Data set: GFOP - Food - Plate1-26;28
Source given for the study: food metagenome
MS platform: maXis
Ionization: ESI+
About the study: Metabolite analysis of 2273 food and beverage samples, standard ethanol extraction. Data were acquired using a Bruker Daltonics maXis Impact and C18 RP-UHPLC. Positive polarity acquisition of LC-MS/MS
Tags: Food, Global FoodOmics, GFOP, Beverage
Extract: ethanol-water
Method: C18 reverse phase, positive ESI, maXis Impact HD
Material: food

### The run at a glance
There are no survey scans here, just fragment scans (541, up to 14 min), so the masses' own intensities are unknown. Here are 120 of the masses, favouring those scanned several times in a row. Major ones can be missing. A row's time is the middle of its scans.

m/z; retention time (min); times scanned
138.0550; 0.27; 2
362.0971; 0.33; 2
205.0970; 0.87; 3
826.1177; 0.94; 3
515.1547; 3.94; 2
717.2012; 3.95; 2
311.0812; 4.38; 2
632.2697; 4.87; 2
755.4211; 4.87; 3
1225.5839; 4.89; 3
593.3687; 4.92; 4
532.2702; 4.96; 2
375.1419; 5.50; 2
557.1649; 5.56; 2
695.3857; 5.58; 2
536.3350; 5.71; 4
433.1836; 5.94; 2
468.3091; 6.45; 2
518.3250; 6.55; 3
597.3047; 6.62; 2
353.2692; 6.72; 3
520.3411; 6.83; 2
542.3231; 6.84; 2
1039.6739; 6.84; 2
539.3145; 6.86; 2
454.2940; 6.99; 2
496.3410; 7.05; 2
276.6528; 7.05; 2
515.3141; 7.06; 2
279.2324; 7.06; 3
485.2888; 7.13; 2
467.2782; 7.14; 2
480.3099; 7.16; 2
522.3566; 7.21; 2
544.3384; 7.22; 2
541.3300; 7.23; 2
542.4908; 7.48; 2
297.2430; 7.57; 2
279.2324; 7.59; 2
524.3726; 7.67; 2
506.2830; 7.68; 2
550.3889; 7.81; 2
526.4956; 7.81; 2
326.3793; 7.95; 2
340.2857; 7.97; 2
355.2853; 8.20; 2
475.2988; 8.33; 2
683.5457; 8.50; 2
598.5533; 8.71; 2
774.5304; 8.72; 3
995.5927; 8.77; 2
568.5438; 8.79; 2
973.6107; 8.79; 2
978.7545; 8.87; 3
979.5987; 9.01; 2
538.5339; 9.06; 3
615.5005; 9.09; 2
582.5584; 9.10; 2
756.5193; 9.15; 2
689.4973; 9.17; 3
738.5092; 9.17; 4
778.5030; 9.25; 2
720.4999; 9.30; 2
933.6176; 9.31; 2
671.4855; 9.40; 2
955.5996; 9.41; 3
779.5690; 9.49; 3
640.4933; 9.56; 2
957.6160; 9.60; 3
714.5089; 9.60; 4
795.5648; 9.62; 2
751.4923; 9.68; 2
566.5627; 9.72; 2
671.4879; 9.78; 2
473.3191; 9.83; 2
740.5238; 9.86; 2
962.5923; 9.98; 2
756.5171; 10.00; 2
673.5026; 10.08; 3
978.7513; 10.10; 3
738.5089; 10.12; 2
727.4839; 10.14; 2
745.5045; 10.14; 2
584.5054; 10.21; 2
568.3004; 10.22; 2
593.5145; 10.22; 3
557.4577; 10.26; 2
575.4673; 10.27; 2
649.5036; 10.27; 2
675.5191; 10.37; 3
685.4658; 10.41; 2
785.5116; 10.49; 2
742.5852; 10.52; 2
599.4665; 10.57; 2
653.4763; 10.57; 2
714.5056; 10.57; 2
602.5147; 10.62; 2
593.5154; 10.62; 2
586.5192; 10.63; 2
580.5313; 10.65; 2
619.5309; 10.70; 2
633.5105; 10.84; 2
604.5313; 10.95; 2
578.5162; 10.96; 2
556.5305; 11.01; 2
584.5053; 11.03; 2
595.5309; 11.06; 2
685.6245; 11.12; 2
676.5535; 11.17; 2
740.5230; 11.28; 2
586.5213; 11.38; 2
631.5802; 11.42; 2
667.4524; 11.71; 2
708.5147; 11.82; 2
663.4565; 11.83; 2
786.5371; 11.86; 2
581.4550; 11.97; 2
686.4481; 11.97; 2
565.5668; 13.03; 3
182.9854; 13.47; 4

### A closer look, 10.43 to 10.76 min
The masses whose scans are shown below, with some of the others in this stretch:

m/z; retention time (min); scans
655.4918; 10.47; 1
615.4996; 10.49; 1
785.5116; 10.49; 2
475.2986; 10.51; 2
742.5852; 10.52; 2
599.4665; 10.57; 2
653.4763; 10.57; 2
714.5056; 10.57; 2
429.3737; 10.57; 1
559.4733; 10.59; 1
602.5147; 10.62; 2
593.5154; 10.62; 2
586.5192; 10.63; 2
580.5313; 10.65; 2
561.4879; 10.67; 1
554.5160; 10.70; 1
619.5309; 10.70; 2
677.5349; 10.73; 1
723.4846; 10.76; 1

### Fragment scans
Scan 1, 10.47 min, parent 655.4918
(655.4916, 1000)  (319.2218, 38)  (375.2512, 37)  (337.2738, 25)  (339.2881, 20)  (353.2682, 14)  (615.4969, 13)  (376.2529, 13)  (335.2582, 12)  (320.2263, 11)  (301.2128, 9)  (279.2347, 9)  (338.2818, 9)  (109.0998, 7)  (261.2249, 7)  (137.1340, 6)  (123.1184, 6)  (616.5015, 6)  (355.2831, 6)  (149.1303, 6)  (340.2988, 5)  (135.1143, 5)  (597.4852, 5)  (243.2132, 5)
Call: Ion formula probably C39H68NaO6+.
Peak assignments:
  301.2128 = C18H30NaO2+
  375.2512 = C21H36NaO4+
  597.4852 = C37H66NaO4+ (C2H2O2 lost)
  655.4916 = precursor

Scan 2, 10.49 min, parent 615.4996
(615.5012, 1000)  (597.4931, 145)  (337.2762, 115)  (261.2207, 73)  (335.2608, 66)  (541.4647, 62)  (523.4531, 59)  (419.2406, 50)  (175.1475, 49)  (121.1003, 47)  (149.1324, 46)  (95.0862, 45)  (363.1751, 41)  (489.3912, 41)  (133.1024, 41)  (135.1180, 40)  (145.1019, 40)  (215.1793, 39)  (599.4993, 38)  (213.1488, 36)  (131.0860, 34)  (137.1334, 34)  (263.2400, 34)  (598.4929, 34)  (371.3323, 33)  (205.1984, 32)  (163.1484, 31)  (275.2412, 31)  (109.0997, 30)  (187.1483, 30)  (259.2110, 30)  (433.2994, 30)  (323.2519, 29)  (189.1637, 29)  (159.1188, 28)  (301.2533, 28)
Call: Composition C39H67O5+; not identified further. Class: Glycerolipids.
Peak assignments:
  95.0862 = C7H11+
  131.0860 = C10H11+
  133.1024 = C10H13+
  135.1180 = C10H15+
  137.1334 = C10H17+
  145.1019 = C11H13+
  149.1324 = C11H17+
  163.1484 = C12H19+
  187.1483 = C14H19+
  189.1637 = C14H21+
  213.1488 = C12H21O3+
  215.1793 = C16H23+
  261.2207 = C18H29O+
  301.2533 = C21H33O+
  335.2608 = C21H35O3+
  337.2762 = C21H37O3+
  371.3323 = C26H43O+
  523.4531 = C36H59O2+ (C3H8O3 lost)
  541.4647 = C36H61O3+ (C3H6O2 lost)
  615.5012 = precursor

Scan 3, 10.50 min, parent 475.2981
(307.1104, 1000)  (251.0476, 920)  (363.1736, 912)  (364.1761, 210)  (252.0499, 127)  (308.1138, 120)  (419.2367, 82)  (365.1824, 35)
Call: C28H44O4P+; most likely C28H43O4P as [M+H]+. No structure assigned.
Peak assignments:
  251.0476 = C12H12O4P+
  307.1104 = C16H20O4P+
  363.1736 = C20H28O4P+
  419.2367 = C24H36O4P+ (C4H8 lost)

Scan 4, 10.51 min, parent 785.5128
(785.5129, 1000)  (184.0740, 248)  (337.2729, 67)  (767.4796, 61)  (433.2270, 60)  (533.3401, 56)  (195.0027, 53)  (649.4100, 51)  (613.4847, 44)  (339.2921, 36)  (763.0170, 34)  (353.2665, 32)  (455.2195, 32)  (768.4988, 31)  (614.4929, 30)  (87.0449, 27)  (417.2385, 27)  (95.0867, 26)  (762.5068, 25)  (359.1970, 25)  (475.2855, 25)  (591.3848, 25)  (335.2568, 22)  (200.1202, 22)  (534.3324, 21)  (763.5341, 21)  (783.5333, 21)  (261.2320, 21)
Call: Small ions: 95.0867 C7H11+, 87.0449 C4H7O2+.

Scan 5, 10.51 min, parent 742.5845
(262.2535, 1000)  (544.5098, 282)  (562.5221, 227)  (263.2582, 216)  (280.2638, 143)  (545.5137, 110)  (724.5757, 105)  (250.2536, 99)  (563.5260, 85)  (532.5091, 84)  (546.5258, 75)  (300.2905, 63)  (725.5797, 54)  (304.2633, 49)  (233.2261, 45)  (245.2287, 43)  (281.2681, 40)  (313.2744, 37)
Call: C42H80NO9+; most likely C42H79NO9 as [M+H]+. No structure assigned.
Peak assignments:
  233.2261 = C17H29+
  250.2536 = C17H32N+
  262.2535 = C18H32N+
  280.2638 = C18H34NO+
  300.2905 = C18H38NO2+
  304.2633 = C20H34NO+
  532.5091 = C35H66NO2+
  544.5098 = C36H66NO2+
  546.5258 = C36H68NO2+
  562.5221 = C36H68NO3+
  724.5757 = C42H78NO8+ (H2O lost)

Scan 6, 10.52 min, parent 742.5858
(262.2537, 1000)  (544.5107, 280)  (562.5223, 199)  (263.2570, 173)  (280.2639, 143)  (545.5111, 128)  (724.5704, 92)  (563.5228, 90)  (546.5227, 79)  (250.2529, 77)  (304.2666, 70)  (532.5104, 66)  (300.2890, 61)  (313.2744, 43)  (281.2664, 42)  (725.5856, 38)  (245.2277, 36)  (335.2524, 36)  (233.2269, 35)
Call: C42H80NO9+; most likely C42H79NO9 as [M+H]+. No structure assigned.
Peak assignments:
  250.2529 = C17H32N+
  262.2537 = C18H32N+
  280.2639 = C18H34NO+
  300.2890 = C18H38NO2+
  313.2744 = C19H37O3+
  532.5104 = C35H66NO2+
  544.5107 = C36H66NO2+
  546.5227 = C36H68NO2+
  562.5223 = C36H68NO3+
  724.5704 = C42H78NO8+ (H2O lost)

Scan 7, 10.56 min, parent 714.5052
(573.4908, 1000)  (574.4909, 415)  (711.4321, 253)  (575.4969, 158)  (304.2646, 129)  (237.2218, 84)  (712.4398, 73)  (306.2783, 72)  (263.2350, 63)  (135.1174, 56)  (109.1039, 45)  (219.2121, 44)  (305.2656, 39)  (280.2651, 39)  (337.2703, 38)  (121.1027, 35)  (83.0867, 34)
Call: phosphatidylethanolamine; PE 34:3; C39H72NO8P; [M+H]+.
Peak assignments:
  135.1174 = C10H15+
  219.2121 = C16H27+
  237.2218 = C16H29O+
  304.2646 = C20H34NO+
  306.2783 = C20H36NO+
  573.4908 = C37H65O4+

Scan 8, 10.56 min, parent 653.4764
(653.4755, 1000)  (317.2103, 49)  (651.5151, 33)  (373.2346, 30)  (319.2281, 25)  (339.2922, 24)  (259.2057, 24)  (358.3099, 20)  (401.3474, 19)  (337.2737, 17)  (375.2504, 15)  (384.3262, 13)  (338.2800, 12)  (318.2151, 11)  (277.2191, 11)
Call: Ion formula probably C39H66NaO6+.
Peak assignments:
  259.2057 = C18H27O+
  319.2281 = C20H31O3+
  339.2922 = C21H39O3+
  373.2346 = C21H34NaO4+
  375.2504 = C21H36NaO4+
  653.4755 = precursor

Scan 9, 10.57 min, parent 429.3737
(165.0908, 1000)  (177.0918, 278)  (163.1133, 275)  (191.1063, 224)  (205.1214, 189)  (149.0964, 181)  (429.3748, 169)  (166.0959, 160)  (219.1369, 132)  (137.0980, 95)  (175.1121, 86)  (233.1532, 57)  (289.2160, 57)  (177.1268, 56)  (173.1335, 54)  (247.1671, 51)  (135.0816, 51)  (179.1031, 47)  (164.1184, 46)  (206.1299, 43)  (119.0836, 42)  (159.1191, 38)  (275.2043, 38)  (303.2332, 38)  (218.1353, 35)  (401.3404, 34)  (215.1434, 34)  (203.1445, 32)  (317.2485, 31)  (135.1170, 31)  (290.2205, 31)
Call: Composition C29H49O2+; not identified further. Class: Prenol lipids.
Peak assignments:
  135.0816 = C9H11O+
  149.0964 = C10H13O+
  165.0908 = C10H13O2+
  173.1335 = C13H17+
  175.1121 = C12H15O+
  177.0918 = C11H13O2+
  177.1268 = C12H17O+
  191.1063 = C12H15O2+
  233.1532 = C15H21O2+
  289.2160 = C19H29O2+
  429.3748 = precursor
Structure candidates, most likely first:
  Cc1c(C)c2c(c(C)c1O)C=CC(C)(CCCC(C)CCCC(C)CCCC(C)C)O2 as [M+H]+ (0.12)
  Tocopherylquinone, CC1=C(C)C(=O)C(CCC(C)(O)CCCC(C)CCCC(C)CCCC(C)C)=C(C)C1=O as [M+H-H2O]+ (0.09)
  Cc1c(C)c2c(c(C)c1O)CCC(C)(CCCC(C)CCCC(C)CCCC(C)(C)O)O2 as [M+H-H2O]+ (0.04)
  13-hydroxy-alpha-tocopherol, Cc1c(C)c2c(c(C)c1O)CCC(C)(CCCC(C)CCCC(C)CCCC(C)CO)O2 as [M+H-H2O]+ (0.03)
  not listed (0.72)

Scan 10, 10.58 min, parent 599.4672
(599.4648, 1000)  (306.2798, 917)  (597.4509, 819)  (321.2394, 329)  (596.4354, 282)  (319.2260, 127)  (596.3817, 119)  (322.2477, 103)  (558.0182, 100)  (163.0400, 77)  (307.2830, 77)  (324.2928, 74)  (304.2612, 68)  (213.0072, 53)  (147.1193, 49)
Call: Ion formula probably C36H64NaO5+. A better scan would help confirm this.

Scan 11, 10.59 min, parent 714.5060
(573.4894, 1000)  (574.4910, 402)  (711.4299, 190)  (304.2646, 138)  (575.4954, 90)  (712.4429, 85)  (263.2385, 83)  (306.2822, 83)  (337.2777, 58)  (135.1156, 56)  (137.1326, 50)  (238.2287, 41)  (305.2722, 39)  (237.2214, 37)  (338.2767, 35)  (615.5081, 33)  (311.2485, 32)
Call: Fragments are those of a phosphatidylethanolamine. Mass fits PE 34:3, C39H72NO8P, as [M+H]+.
Peak assignments:
  137.1326 = C10H17+
  263.2385 = C18H31O+
  304.2646 = C20H34NO+
  573.4894 = C37H65O4+

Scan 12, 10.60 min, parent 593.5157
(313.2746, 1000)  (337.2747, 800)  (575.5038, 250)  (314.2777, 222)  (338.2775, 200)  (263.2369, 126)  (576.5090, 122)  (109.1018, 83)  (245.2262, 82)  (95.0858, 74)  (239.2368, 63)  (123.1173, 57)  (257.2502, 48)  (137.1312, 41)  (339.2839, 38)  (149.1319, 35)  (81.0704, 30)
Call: C37H69O5+; most likely C37H68O5 as [M+H]+. No structure assigned.
Peak assignments:
  95.0858 = C7H11+
  109.1018 = C8H13+
  123.1173 = C9H15+
  239.2368 = C16H31O+
  245.2262 = C18H29+
  263.2369 = C18H31O+
  313.2746 = C19H37O3+
  337.2747 = C21H37O3+
  575.5038 = C37H67O4+ (H2O lost)

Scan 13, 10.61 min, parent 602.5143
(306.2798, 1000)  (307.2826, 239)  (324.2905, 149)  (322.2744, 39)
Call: Likely the lipid Cer 36:2;O3 (C36H69NO4, [M+Na]+). Another ion of the same compound would help confirm this.
Peak assignments:
  306.2798 = C20H36NO+
  324.2905 = C20H38NO2+

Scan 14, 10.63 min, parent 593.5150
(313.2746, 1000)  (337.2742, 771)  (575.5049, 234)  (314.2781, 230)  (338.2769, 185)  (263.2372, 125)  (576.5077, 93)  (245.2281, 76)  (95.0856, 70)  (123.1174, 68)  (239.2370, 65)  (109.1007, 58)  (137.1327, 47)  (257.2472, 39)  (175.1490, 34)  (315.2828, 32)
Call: C37H69O5+; most likely C37H68O5 as [M+H]+. No structure assigned.
Peak assignments:
  95.0856 = C7H11+
  109.1007 = C8H13+
  123.1174 = C9H15+
  137.1327 = C10H17+
  239.2370 = C16H31O+
  245.2281 = C18H29+
  263.2372 = C18H31O+
  313.2746 = C19H37O3+
  337.2742 = C21H37O3+
  575.5049 = C37H67O4+ (H2O lost)

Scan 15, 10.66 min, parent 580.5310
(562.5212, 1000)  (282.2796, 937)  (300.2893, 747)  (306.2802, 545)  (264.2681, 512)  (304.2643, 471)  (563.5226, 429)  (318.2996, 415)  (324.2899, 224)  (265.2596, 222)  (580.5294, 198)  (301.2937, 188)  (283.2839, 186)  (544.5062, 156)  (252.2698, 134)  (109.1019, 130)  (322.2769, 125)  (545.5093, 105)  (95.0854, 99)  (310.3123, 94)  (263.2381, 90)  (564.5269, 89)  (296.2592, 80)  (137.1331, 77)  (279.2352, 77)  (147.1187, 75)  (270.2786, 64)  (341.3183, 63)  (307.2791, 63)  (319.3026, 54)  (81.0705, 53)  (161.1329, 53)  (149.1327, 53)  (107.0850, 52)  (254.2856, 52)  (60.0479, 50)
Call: Comes out with scan 13, and the two masses fit one molecule, C36H69NO4, as [M+Na]+ there and [M+H]+ here. So this ion is probably C36H70NO4+.
Peak assignments:
  81.0705 = C6H9+
  95.0854 = C7H11+
  107.0850 = C8H11+
  109.1019 = C8H13+
  137.1331 = C10H17+
  149.1327 = C11H17+
  161.1329 = C12H17+
  252.2698 = C17H34N+
  254.2856 = C17H36N+
  263.2381 = C18H31O+
  264.2681 = C18H34N+
  270.2786 = C17H36NO+
  282.2796 = C18H36NO+
  296.2592 = C18H34NO2+
  300.2893 = C18H38NO2+
  304.2643 = C20H34NO+
  306.2802 = C20H36NO+
  310.3123 = C20H40NO+
  318.2996 = C18H40NO3+
  324.2899 = C20H38NO2+
  562.5212 = C36H68NO3+ (H2O lost)
  580.5294 = precursor

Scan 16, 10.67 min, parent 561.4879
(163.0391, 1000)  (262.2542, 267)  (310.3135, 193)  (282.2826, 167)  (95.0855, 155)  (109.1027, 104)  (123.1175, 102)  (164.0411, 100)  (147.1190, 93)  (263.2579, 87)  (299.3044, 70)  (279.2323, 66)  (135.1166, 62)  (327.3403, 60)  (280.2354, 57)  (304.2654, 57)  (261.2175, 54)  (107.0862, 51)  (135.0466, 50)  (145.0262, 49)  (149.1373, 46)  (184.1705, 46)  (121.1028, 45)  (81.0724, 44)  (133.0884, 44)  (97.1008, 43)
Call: Ion formula probably C36H65O4+.
Peak assignments:
  95.0855 = C7H11+
  97.1008 = C7H13+
  107.0862 = C8H11+
  123.1175 = C9H15+
  135.1166 = C10H15+
  163.0391 = C9H7O3+
  279.2323 = C18H31O2+

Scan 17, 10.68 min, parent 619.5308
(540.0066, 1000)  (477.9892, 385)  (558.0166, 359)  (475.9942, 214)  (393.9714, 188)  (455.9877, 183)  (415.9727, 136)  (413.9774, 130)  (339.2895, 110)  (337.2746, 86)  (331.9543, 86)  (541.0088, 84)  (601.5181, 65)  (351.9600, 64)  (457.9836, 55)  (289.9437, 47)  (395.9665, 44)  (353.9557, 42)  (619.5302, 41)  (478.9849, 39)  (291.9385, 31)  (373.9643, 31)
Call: Ion formula probably C39H71O5+. Much of the strong signal is not assigned to this ion.

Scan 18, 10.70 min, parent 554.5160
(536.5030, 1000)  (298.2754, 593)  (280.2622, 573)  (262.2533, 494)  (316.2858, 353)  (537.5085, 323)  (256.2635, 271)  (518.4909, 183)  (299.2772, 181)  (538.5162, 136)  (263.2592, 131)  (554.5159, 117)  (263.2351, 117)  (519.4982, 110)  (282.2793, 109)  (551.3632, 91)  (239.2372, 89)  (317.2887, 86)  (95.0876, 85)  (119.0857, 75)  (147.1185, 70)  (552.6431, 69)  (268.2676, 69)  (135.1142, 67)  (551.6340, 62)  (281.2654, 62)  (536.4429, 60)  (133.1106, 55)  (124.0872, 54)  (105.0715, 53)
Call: Tentatively the lipid Cer 34:1;O3 (C34H67NO4, [M+H]+).
Peak assignments:
  119.0857 = C9H11+
  239.2372 = C16H31O+
  256.2635 = C16H34NO+
  262.2533 = C18H32N+
  282.2793 = C18H36NO+
  298.2754 = C18H36NO2+
  316.2858 = C18H38NO3+
  536.5030 = C34H66NO3+ (H2O lost)
  554.5159 = precursor

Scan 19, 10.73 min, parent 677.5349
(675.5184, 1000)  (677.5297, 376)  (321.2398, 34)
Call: Reads as inorganic or metal-containing ion.

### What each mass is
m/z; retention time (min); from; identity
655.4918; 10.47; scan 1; tentatively C39H68NaO6+
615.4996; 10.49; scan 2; C39H67O5+
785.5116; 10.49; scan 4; unknown
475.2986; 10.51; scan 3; probably C28H43O4P [M+H]+
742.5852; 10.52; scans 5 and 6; probably C42H79NO9 [M+H]+
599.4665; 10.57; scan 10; tentatively C36H64NaO5+
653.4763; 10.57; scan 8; tentatively C39H66NaO6+
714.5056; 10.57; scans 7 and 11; PE 34:3, C39H72NO8P [M+H]+
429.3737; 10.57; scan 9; C29H49O2+
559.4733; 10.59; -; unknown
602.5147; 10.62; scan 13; likely Cer 36:2;O3, C36H69NO4 [M+Na]+
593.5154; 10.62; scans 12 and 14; probably C37H68O5 [M+H]+
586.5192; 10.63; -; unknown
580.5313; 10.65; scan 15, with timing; probably [M+H]+ of the molecule that gives 602.5147 (likely Cer 36:2;O3)
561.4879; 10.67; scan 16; tentatively C36H65O4+
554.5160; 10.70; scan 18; tentatively Cer 34:1;O3, C34H67NO4 [M+H]+
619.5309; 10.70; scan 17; tentatively C39H71O5+ (the spectrum may be mixed)
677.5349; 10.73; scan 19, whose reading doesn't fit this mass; unknown
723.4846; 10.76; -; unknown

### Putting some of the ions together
- At 10.62 min, 2 masses probably come from one molecule, likely Cer 36:2;O3 (C36H69NO4): 602.5147 [M+Na]+ and 580.5313 [M+H]+.